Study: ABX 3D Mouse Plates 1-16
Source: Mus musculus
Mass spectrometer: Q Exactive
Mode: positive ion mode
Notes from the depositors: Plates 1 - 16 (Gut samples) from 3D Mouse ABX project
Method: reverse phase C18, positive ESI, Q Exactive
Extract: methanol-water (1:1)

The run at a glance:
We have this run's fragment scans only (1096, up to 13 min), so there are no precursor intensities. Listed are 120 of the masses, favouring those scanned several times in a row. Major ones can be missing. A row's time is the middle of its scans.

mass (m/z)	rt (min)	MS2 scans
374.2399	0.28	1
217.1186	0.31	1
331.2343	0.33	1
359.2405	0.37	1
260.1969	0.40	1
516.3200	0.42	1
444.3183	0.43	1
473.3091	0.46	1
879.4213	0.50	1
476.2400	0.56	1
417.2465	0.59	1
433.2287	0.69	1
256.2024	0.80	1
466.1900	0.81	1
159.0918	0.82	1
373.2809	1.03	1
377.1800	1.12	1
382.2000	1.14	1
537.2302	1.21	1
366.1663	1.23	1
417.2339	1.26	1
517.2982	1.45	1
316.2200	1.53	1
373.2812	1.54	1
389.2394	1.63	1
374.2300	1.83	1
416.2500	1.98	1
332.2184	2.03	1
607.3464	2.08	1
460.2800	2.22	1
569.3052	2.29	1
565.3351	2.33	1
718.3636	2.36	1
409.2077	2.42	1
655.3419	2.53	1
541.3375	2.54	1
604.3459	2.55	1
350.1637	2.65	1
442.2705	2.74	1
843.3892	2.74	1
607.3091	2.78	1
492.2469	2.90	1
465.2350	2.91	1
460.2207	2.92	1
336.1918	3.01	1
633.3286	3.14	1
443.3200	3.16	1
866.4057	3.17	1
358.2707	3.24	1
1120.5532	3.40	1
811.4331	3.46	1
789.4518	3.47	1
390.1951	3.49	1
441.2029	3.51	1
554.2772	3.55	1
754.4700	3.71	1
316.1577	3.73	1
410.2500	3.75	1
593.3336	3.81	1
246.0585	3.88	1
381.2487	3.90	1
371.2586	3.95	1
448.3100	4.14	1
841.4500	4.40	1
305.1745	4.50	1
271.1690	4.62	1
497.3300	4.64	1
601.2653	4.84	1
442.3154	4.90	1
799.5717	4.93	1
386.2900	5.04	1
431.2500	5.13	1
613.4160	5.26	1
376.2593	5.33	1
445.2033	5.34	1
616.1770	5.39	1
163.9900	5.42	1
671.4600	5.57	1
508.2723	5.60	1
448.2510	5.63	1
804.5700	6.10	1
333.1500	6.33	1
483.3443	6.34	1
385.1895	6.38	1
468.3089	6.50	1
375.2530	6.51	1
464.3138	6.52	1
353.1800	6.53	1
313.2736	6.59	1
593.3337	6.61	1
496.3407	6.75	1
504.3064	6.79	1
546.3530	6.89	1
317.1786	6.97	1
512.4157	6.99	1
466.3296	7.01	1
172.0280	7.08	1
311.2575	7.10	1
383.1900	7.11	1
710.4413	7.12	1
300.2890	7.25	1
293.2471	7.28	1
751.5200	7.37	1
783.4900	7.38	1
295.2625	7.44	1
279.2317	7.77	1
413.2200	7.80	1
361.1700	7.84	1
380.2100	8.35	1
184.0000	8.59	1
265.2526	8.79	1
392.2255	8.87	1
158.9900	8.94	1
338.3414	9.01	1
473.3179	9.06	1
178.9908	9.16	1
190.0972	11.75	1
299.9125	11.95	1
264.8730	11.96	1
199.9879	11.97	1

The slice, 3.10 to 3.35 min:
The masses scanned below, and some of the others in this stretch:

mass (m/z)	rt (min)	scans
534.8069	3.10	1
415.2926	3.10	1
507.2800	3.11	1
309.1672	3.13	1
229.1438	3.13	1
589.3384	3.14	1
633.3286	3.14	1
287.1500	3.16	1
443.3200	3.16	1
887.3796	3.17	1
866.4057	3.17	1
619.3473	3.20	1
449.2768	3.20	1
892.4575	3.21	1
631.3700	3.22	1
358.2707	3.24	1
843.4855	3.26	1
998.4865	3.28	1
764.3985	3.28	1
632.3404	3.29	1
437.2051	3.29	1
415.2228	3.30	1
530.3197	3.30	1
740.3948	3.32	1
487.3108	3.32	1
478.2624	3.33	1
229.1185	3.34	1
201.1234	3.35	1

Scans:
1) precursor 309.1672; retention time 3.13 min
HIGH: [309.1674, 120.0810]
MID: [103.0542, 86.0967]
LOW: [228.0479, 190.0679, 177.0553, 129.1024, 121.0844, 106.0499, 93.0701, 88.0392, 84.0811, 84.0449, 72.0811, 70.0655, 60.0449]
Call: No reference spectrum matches. No formula scored well. Fragments with one fitting formula: 120.0810 C8H10N+, 103.0542 C8H7+, 86.0967 C5H12N+, 60.0449 C2H6NO+.

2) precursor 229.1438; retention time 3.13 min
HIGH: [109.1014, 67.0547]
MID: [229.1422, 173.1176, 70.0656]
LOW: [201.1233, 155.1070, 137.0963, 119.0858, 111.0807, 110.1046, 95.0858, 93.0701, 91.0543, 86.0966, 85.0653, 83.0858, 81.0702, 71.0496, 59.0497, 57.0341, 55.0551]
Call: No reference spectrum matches. No formula scored well. Fragments with one fitting formula: 173.1176 C9H17O3+, 155.1070 C9H15O2+, 137.0963 C9H13O+, 109.1014 C8H13+, 95.0858 C7H11+, 86.0966 C5H12N+, 83.0858 C6H11+, 81.0702 C6H9+, 70.0656 C4H8N+, 67.0547 C5H7+, 57.0341 C3H5O+.

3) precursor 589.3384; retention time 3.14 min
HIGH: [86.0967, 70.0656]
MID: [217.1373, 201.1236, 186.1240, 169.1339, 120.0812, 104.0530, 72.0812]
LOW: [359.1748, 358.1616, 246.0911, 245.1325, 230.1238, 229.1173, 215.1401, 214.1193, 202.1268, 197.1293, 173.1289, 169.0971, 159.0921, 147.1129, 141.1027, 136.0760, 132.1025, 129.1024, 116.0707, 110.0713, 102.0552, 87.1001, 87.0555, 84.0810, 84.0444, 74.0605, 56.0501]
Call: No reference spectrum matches. No formula scored well. Fragments with one fitting formula: 169.1339 C9H17N2O+, 159.0921 C10H11N2+, 136.0760 C8H10NO+, 129.1024 C6H13N2O+, 120.0812 C8H10N+, 110.0713 C5H8N3+, 102.0552 C4H8NO2+, 87.0555 C3H7N2O+, 86.0967 C5H12N+, 84.0810 C5H10N+, 84.0444 C4H6NO+, 72.0812 C4H10N+, 70.0656 C4H8N+.

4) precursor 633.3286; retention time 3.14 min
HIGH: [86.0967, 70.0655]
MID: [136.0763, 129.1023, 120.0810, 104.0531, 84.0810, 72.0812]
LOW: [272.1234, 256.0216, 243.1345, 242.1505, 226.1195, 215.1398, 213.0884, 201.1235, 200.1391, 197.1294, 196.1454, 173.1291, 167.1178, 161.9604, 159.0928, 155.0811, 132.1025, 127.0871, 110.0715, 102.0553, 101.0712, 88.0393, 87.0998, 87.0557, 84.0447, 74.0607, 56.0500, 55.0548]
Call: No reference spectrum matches. No formula scored well. Fragments with one fitting formula: 136.0763 C8H10NO+, 129.1023 C6H13N2O+, 127.0871 C6H11N2O+, 120.0810 C8H10N+, 110.0715 C5H8N3+, 102.0553 C4H8NO2+, 101.0712 C4H9N2O+, 87.0557 C3H7N2O+, 86.0967 C5H12N+, 84.0810 C5H10N+, 84.0447 C4H6NO+, 72.0812 C4H10N+, 70.0655 C4H8N+, 56.0500 C3H6N+.

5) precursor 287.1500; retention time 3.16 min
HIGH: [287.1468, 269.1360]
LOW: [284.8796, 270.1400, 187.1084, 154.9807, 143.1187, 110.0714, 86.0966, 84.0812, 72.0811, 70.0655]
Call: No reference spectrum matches. No formula scored well. Fragments with one fitting formula: 86.0966 C5H12N+, 72.0811 C4H10N+, 70.0655 C4H8N+.

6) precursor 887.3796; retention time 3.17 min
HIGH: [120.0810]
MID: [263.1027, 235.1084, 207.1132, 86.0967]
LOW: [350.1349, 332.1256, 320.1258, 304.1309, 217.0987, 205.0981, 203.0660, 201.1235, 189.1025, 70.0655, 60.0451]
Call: Ion formula probably C40H55N8O15+.
Peaks:
  350.1349 = C16H20N3O6+
  263.1027 = C13H15N2O4+
  235.1084 = C12H15N2O3+
  207.1132 = C11H15N2O2+
  201.1235 = C9H17N2O3+
  120.0810 = C8H10N+
  86.0967 = C5H12N+
  70.0655 = C4H8N+

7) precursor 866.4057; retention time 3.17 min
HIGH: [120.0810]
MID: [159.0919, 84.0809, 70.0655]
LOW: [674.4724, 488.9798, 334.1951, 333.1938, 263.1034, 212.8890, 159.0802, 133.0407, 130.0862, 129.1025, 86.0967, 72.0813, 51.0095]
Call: Ion C41H56N9O12+, likely [M+H]+ of C41H55N9O12; structure open.
Chance of each structure for C41H55N9O12 [M+H]+:
  CC(=O)NC(C)C(=O)NC(Cc1ccccc1)C(=O)NC(CC(=O)O)C(=O)NCC(=O)NC(C(=O)NC(Cc1c[nH]c2ccccc12)C(=O)NC(CCCCN)C(=O)O)C(C)O (in silico) (12%)
  not listed (88%)
Peaks:
  334.1951 = C10H24N9O4+
  159.0919 = C10H11N2+
  159.0802 = C11H11O+
  130.0862 = C6H12NO2+
  129.1025 = C6H13N2O+
  120.0810 = C8H10N+
  86.0967 = C5H12N+
  84.0809 = C5H10N+
  72.0813 = C4H10N+
  70.0655 = C4H8N+

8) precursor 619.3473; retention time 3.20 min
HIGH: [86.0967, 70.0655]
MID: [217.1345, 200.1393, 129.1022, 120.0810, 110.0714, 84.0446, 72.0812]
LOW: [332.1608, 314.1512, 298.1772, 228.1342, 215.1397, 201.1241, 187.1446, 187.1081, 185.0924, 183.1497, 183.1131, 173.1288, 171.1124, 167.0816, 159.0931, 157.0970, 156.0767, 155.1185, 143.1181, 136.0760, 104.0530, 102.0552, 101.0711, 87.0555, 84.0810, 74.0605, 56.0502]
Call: Ion formula probably C30H47N6O8+.
Peaks:
  332.1608 = C17H22N3O4+
  228.1342 = C10H18N3O3+
  217.1345 = C13H17N2O+
  215.1397 = C10H19N2O3+
  201.1241 = C9H17N2O3+
  200.1393 = C9H18N3O2+
  185.0924 = C8H13N2O3+
  183.1131 = C9H15N2O2+
  173.1288 = C8H17N2O2+
  167.0816 = C8H11N2O2+
  136.0760 = C8H10NO+
  129.1022 = C6H13N2O+
  120.0810 = C8H10N+
  110.0714 = C5H8N3+
  102.0552 = C4H8NO2+
  101.0711 = C4H9N2O+
  86.0967 = C5H12N+
  84.0810 = C5H10N+
  84.0446 = C4H6NO+
  72.0812 = C4H10N+
  70.0655 = C4H8N+

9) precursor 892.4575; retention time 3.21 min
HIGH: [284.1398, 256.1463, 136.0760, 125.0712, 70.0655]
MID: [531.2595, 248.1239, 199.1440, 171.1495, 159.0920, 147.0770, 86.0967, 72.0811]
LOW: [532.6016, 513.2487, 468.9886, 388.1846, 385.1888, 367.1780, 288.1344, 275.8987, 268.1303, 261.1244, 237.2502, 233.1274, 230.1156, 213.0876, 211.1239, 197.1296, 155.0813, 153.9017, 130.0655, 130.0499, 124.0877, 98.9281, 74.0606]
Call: Likely CC(C)C(N)C(=O)NC(C(=O)NC(Cc1ccc(O)cc1)C(=O)N1CCCC1C(=O)NC(Cc1c[nH]c2ccccc12)C(=O)NC(C(=O)NC(CCC(N)=O)C(=O)O)C(C)O)C(C)C or a close isomer (C44H61N9O11, [M+H]+).
Peaks:
  367.1780 = C20H23N4O3+
  288.1344 = C15H18N3O3+
  284.1398 = C16H18N3O2+
  261.1244 = C14H17N2O3+
  256.1463 = C17H20O2+•
  248.1239 = C9H18N3O5+
  233.1274 = C11H15N5O+•
  230.1156 = C10H12N7+
  199.1440 = C10H19N2O2+
  197.1296 = C10H17N2O2+
  171.1495 = C9H19N2O+
  159.0920 = C10H11N2+
  155.0813 = C7H11N2O2+
  147.0770 = C5H11N2O3+
  136.0760 = C8H10NO+
  130.0655 = C9H8N+
  130.0499 = C5H8NO3+
  125.0712 = C6H9N2O+
  86.0967 = C5H12N+
  72.0811 = C4H10N+
  70.0655 = C4H8N+

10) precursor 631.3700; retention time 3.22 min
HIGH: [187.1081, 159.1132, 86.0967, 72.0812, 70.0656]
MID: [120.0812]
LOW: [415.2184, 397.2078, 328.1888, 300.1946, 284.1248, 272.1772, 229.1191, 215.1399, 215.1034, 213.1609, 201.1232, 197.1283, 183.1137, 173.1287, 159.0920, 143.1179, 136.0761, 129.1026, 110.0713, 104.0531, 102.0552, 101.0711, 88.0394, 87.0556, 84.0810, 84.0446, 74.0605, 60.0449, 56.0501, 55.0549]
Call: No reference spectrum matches. Candidate ion formulas, none certain: C33H51N4O8+ 0.18. Fragments with one fitting formula: 173.1287 C8H17N2O2+, 159.1132 C7H15N2O2+, 159.0920 C10H11N2+, 136.0761 C8H10NO+, 129.1026 C6H13N2O+, 120.0812 C8H10N+, 110.0713 C5H8N3+, 86.0967 C5H12N+, 84.0810 C5H10N+, 84.0446 C4H6NO+, 72.0812 C4H10N+, 70.0656 C4H8N+.

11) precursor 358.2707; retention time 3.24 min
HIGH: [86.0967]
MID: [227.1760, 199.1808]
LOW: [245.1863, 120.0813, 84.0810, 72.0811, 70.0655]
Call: Ion C18H36N3O4+, likely [M+H]+ of C18H35N3O4; structure open.
Chance of each structure for C18H35N3O4 [M+H]+:
  Leu-leu-leu, CC(C)CC(N)C(=O)NC(CC(C)C)C(=O)NC(CC(C)C)C(=O)O (15%)
  Ile-Ile-Ile, CCC(C)C(N)C(=O)NC(C(=O)NC(C(=O)O)C(C)CC)C(C)CC (4%)
  not listed (81%)
Peaks:
  245.1863 = C12H25N2O3+
  227.1760 = C12H23N2O2+
  199.1808 = C11H23N2O+
  86.0967 = C5H12N+
  72.0811 = C4H10N+
  70.0655 = C4H8N+

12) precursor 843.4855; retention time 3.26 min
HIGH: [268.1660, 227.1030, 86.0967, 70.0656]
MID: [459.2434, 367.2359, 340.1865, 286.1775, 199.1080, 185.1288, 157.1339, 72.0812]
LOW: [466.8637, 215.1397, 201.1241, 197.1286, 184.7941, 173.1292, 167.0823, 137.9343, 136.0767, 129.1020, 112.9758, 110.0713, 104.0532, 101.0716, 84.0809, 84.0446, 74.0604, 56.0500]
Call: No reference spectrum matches. No formula scored well. Fragments with one fitting formula: 157.1339 C8H17N2O+, 110.0713 C5H8N3+, 101.0716 C4H9N2O+, 86.0967 C5H12N+, 84.0809 C5H10N+, 84.0446 C4H6NO+, 74.0604 C3H8NO+, 72.0812 C4H10N+, 70.0656 C4H8N+.

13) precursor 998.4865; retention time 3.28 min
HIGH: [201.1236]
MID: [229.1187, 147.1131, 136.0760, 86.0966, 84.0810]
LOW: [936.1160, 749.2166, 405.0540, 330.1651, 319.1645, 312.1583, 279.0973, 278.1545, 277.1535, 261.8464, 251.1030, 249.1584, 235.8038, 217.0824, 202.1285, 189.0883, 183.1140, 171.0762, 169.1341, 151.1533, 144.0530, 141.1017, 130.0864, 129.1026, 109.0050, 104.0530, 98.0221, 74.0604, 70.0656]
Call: Ion C44H72N9O15S+, likely [M+H]+ of C44H71N9O15S; structure open.
Chance of each structure for C44H71N9O15S [M+H]+:
  CSCCC(NC(=O)C(CC(C)C)NC(=O)C(Cc1ccc(O)cc1)NC(=O)C(CC(=O)O)NC(=O)C(NC(=O)C(CC(C)C)NC(=O)C(N)CC(=O)O)C(C)O)C(=O)NC(CCCCN)C(=O)O (in silico) (10%)
  not listed (90%)
Peaks:
  279.0973 = C13H15N2O5+
  249.1584 = C10H17N8+
  201.1236 = C9H17N2O3+
  189.0883 = C8H9N6+
  171.0762 = C7H11N2O3+
  169.1341 = C9H17N2O+
  147.1131 = C6H15N2O2+
  141.1017 = C7H13N2O+
  136.0760 = C8H10NO+
  130.0864 = C6H12NO2+
  129.1026 = C6H13N2O+
  104.0530 = C4H10NS+
  86.0966 = C5H12N+
  84.0810 = C5H10N+
  74.0604 = C3H8NO+
  70.0656 = C4H8N+

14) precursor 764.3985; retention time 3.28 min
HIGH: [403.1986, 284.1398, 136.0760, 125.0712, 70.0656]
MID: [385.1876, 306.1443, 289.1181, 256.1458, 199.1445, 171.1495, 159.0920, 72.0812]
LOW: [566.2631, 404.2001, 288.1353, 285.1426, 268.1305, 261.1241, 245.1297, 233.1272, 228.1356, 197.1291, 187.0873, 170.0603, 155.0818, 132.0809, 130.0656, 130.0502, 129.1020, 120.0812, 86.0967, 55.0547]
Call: Likely CC(C)C(N)C(=O)NC(C(=O)NC(Cc1ccc(O)cc1)C(=O)N1CCCC1C(=O)NC(Cc1c[nH]c2ccccc12)C(=O)NC(C(=O)O)C(C)O)C(C)C or a close isomer (C39H53N7O9, [M+H]+). Likely class: Polypeptides.
Peaks:
  566.2631 = C29H36N5O7+
  306.1443 = C15H20N3O4+
  289.1181 = C15H17N2O4+
  288.1353 = C15H18N3O3+
  284.1398 = C16H18N3O2+
  261.1241 = C14H17N2O3+
  199.1445 = C10H19N2O2+
  171.1495 = C9H19N2O+
  159.0920 = C10H11N2+
  136.0760 = C8H10NO+
  132.0809 = C9H10N+
  130.0656 = C9H8N+
  125.0712 = C6H9N2O+
  120.0812 = C8H10N+
  86.0967 = C5H12N+
  72.0812 = C4H10N+
  70.0656 = C4H8N+

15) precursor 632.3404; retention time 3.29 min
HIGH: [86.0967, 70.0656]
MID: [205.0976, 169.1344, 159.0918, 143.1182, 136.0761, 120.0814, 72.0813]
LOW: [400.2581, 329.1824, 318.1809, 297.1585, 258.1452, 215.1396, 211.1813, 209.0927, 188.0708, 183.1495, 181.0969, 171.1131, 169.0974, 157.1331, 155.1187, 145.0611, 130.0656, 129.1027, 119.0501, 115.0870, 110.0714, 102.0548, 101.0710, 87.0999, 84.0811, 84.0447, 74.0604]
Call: Ion formula probably C30H46N7O8+.
Peaks:
  329.1824 = C14H25N4O5+
  318.1809 = C17H24N3O3+
  258.1452 = C11H20N3O4+
  211.1813 = C12H23N2O+
  205.0976 = C11H13N2O2+
  188.0708 = C11H10NO2+
  183.1495 = C10H19N2O+
  171.1131 = C8H15N2O2+
  169.1344 = C9H17N2O+
  159.0918 = C10H11N2+
  143.1182 = C7H15N2O+
  136.0761 = C8H10NO+
  129.1027 = C6H13N2O+
  120.0814 = C8H10N+
  110.0714 = C5H8N3+
  102.0548 = C4H8NO2+
  101.0710 = C4H9N2O+
  86.0967 = C5H12N+
  84.0811 = C5H10N+
  84.0447 = C4H6NO+
  74.0604 = C3H8NO+
  72.0813 = C4H10N+
  70.0656 = C4H8N+

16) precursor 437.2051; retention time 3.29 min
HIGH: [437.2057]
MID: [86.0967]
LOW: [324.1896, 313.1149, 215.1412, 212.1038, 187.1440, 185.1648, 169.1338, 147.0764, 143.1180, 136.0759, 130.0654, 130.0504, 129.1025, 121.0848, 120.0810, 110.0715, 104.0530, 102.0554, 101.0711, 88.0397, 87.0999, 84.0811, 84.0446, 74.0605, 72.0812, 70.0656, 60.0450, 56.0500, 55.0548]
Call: Ion C23H30N2NaO5+, likely [M+Na]+ of C23H30N2O5; structure open. This ion alone may not settle the call.
Peaks:
  437.2057 = C23H30N2NaO5+ precursor
  187.1440 = C9H19N2O2+
  143.1180 = C7H15N2O+
  136.0759 = C8H10NO+
  129.1025 = C6H13N2O+
  120.0810 = C8H10N+
  102.0554 = C4H8NO2+
  101.0711 = C4H9N2O+
  86.0967 = C5H12N+
  84.0811 = C5H10N+
  84.0446 = C4H6NO+
  72.0812 = C4H10N+
  70.0656 = C4H8N+

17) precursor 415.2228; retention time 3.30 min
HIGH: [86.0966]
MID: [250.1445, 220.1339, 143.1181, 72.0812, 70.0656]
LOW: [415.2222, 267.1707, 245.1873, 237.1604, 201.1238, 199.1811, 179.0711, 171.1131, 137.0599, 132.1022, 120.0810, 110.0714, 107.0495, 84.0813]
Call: Comes out with scan 16, and the two masses fit one molecule, C23H30N2O5, as [M+Na]+ there and [M+H]+ here. So this ion is probably C23H31N2O5+.
Chance of each structure for C23H30N2O5 [M+H]+:
  COc1cc(CCC(=O)NCCCCNC(=O)CCc2ccc(O)cc2)ccc1O (in silico) (21%)
  not listed (79%)
Peaks:
  415.2222 = C23H31N2O5+ precursor
  267.1707 = C14H23N2O3+
  250.1445 = C14H20NO3+
  245.1873 = C12H25N2O3+
  237.1604 = C13H21N2O2+
  220.1339 = C13H18NO2+
  199.1811 = C11H23N2O+
  171.1131 = C8H15N2O2+
  143.1181 = C7H15N2O+
  137.0599 = C8H9O2+
  120.0810 = C8H10N+
  107.0495 = C7H7O+
  86.0966 = C5H12N+
  84.0813 = C5H10N+
  72.0812 = C4H10N+
  70.0656 = C4H8N+

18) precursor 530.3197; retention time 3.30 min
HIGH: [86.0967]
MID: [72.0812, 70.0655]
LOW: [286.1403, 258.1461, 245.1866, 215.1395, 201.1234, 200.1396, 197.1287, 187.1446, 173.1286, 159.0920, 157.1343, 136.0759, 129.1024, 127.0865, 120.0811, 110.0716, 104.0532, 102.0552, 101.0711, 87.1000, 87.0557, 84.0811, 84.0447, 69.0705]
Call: Ion formula probably C24H44N5O8+. Likely class: Carboxylic acids and derivatives. A better scan would help confirm this.
Peaks:
  286.1403 = C12H20N3O5+
  245.1866 = C12H25N2O3+
  215.1395 = C10H19N2O3+
  200.1396 = C9H18N3O2+
  187.1446 = C9H19N2O2+
  157.1343 = C8H17N2O+
  136.0759 = C8H10NO+
  129.1024 = C6H13N2O+
  120.0811 = C8H10N+
  110.0716 = C5H8N3+
  102.0552 = C4H8NO2+
  86.0967 = C5H12N+
  84.0811 = C5H10N+
  84.0447 = C4H6NO+
  72.0812 = C4H10N+
  70.0655 = C4H8N+

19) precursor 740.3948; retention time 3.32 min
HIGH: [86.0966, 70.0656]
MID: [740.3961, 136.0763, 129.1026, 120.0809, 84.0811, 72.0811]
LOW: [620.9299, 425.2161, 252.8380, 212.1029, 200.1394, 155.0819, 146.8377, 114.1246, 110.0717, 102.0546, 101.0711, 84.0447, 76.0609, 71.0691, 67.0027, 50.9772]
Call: Ion formula probably C35H55N7NaO9+. This ion alone may not settle the call.
Peaks:
  740.3961 = C35H55N7NaO9+ precursor
  212.1029 = C9H14N3O3+
  200.1394 = C9H18N3O2+
  155.0819 = C7H11N2O2+
  136.0763 = C8H10NO+
  129.1026 = C6H13N2O+
  120.0809 = C8H10N+
  110.0717 = C5H8N3+
  102.0546 = C4H8NO2+
  101.0711 = C4H9N2O+
  86.0966 = C5H12N+
  84.0811 = C5H10N+
  84.0447 = C4H6NO+
  72.0811 = C4H10N+
  70.0656 = C4H8N+

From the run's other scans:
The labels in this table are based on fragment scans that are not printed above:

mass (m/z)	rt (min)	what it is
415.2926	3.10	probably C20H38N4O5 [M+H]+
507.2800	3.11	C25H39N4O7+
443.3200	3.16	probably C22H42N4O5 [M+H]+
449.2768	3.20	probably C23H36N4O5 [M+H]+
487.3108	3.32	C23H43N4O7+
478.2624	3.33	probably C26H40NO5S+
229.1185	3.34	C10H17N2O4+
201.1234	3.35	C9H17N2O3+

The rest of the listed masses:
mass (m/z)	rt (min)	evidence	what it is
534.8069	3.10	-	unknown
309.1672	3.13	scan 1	unknown
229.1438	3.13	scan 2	unknown
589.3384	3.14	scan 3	unknown
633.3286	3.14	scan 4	unknown
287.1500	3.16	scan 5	unknown
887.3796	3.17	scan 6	tentatively C40H55N8O15+
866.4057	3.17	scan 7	probably C41H55N9O12 [M+H]+
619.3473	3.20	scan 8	tentatively C30H47N6O8+
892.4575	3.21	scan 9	likely CC(C)C(N)C(=O)NC(C(=O)NC(Cc1ccc(O)cc1)C(=O)N1CCCC1C(=O)NC(Cc1c[nH]c2ccccc12)C(=O)NC(C(=O)NC(CCC(N)=O)C(=O)O)C(C)O)C(C)C or an isomer, C44H61N9O11 [M+H]+
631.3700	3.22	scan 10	unknown
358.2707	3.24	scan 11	probably C18H35N3O4 [M+H]+
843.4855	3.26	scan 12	unknown
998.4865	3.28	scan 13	probably C44H71N9O15S [M+H]+
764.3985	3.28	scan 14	likely CC(C)C(N)C(=O)NC(C(=O)NC(Cc1ccc(O)cc1)C(=O)N1CCCC1C(=O)NC(Cc1c[nH]c2ccccc12)C(=O)NC(C(=O)O)C(C)O)C(C)C or an isomer, C39H53N7O9 [M+H]+
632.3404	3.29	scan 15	tentatively C30H46N7O8+
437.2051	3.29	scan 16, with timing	probably [M+Na]+ of the molecule that gives 415.2228 (C23H30N2O5)
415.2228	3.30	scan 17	probably C23H30N2O5 [M+H]+
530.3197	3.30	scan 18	tentatively C24H44N5O8+
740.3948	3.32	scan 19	tentatively C35H55N7NaO9+

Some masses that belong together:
- At 3.30 min, 2 masses probably come from one molecule, C23H30N2O5: 415.2228 [M+H]+ and 437.2051 [M+Na]+.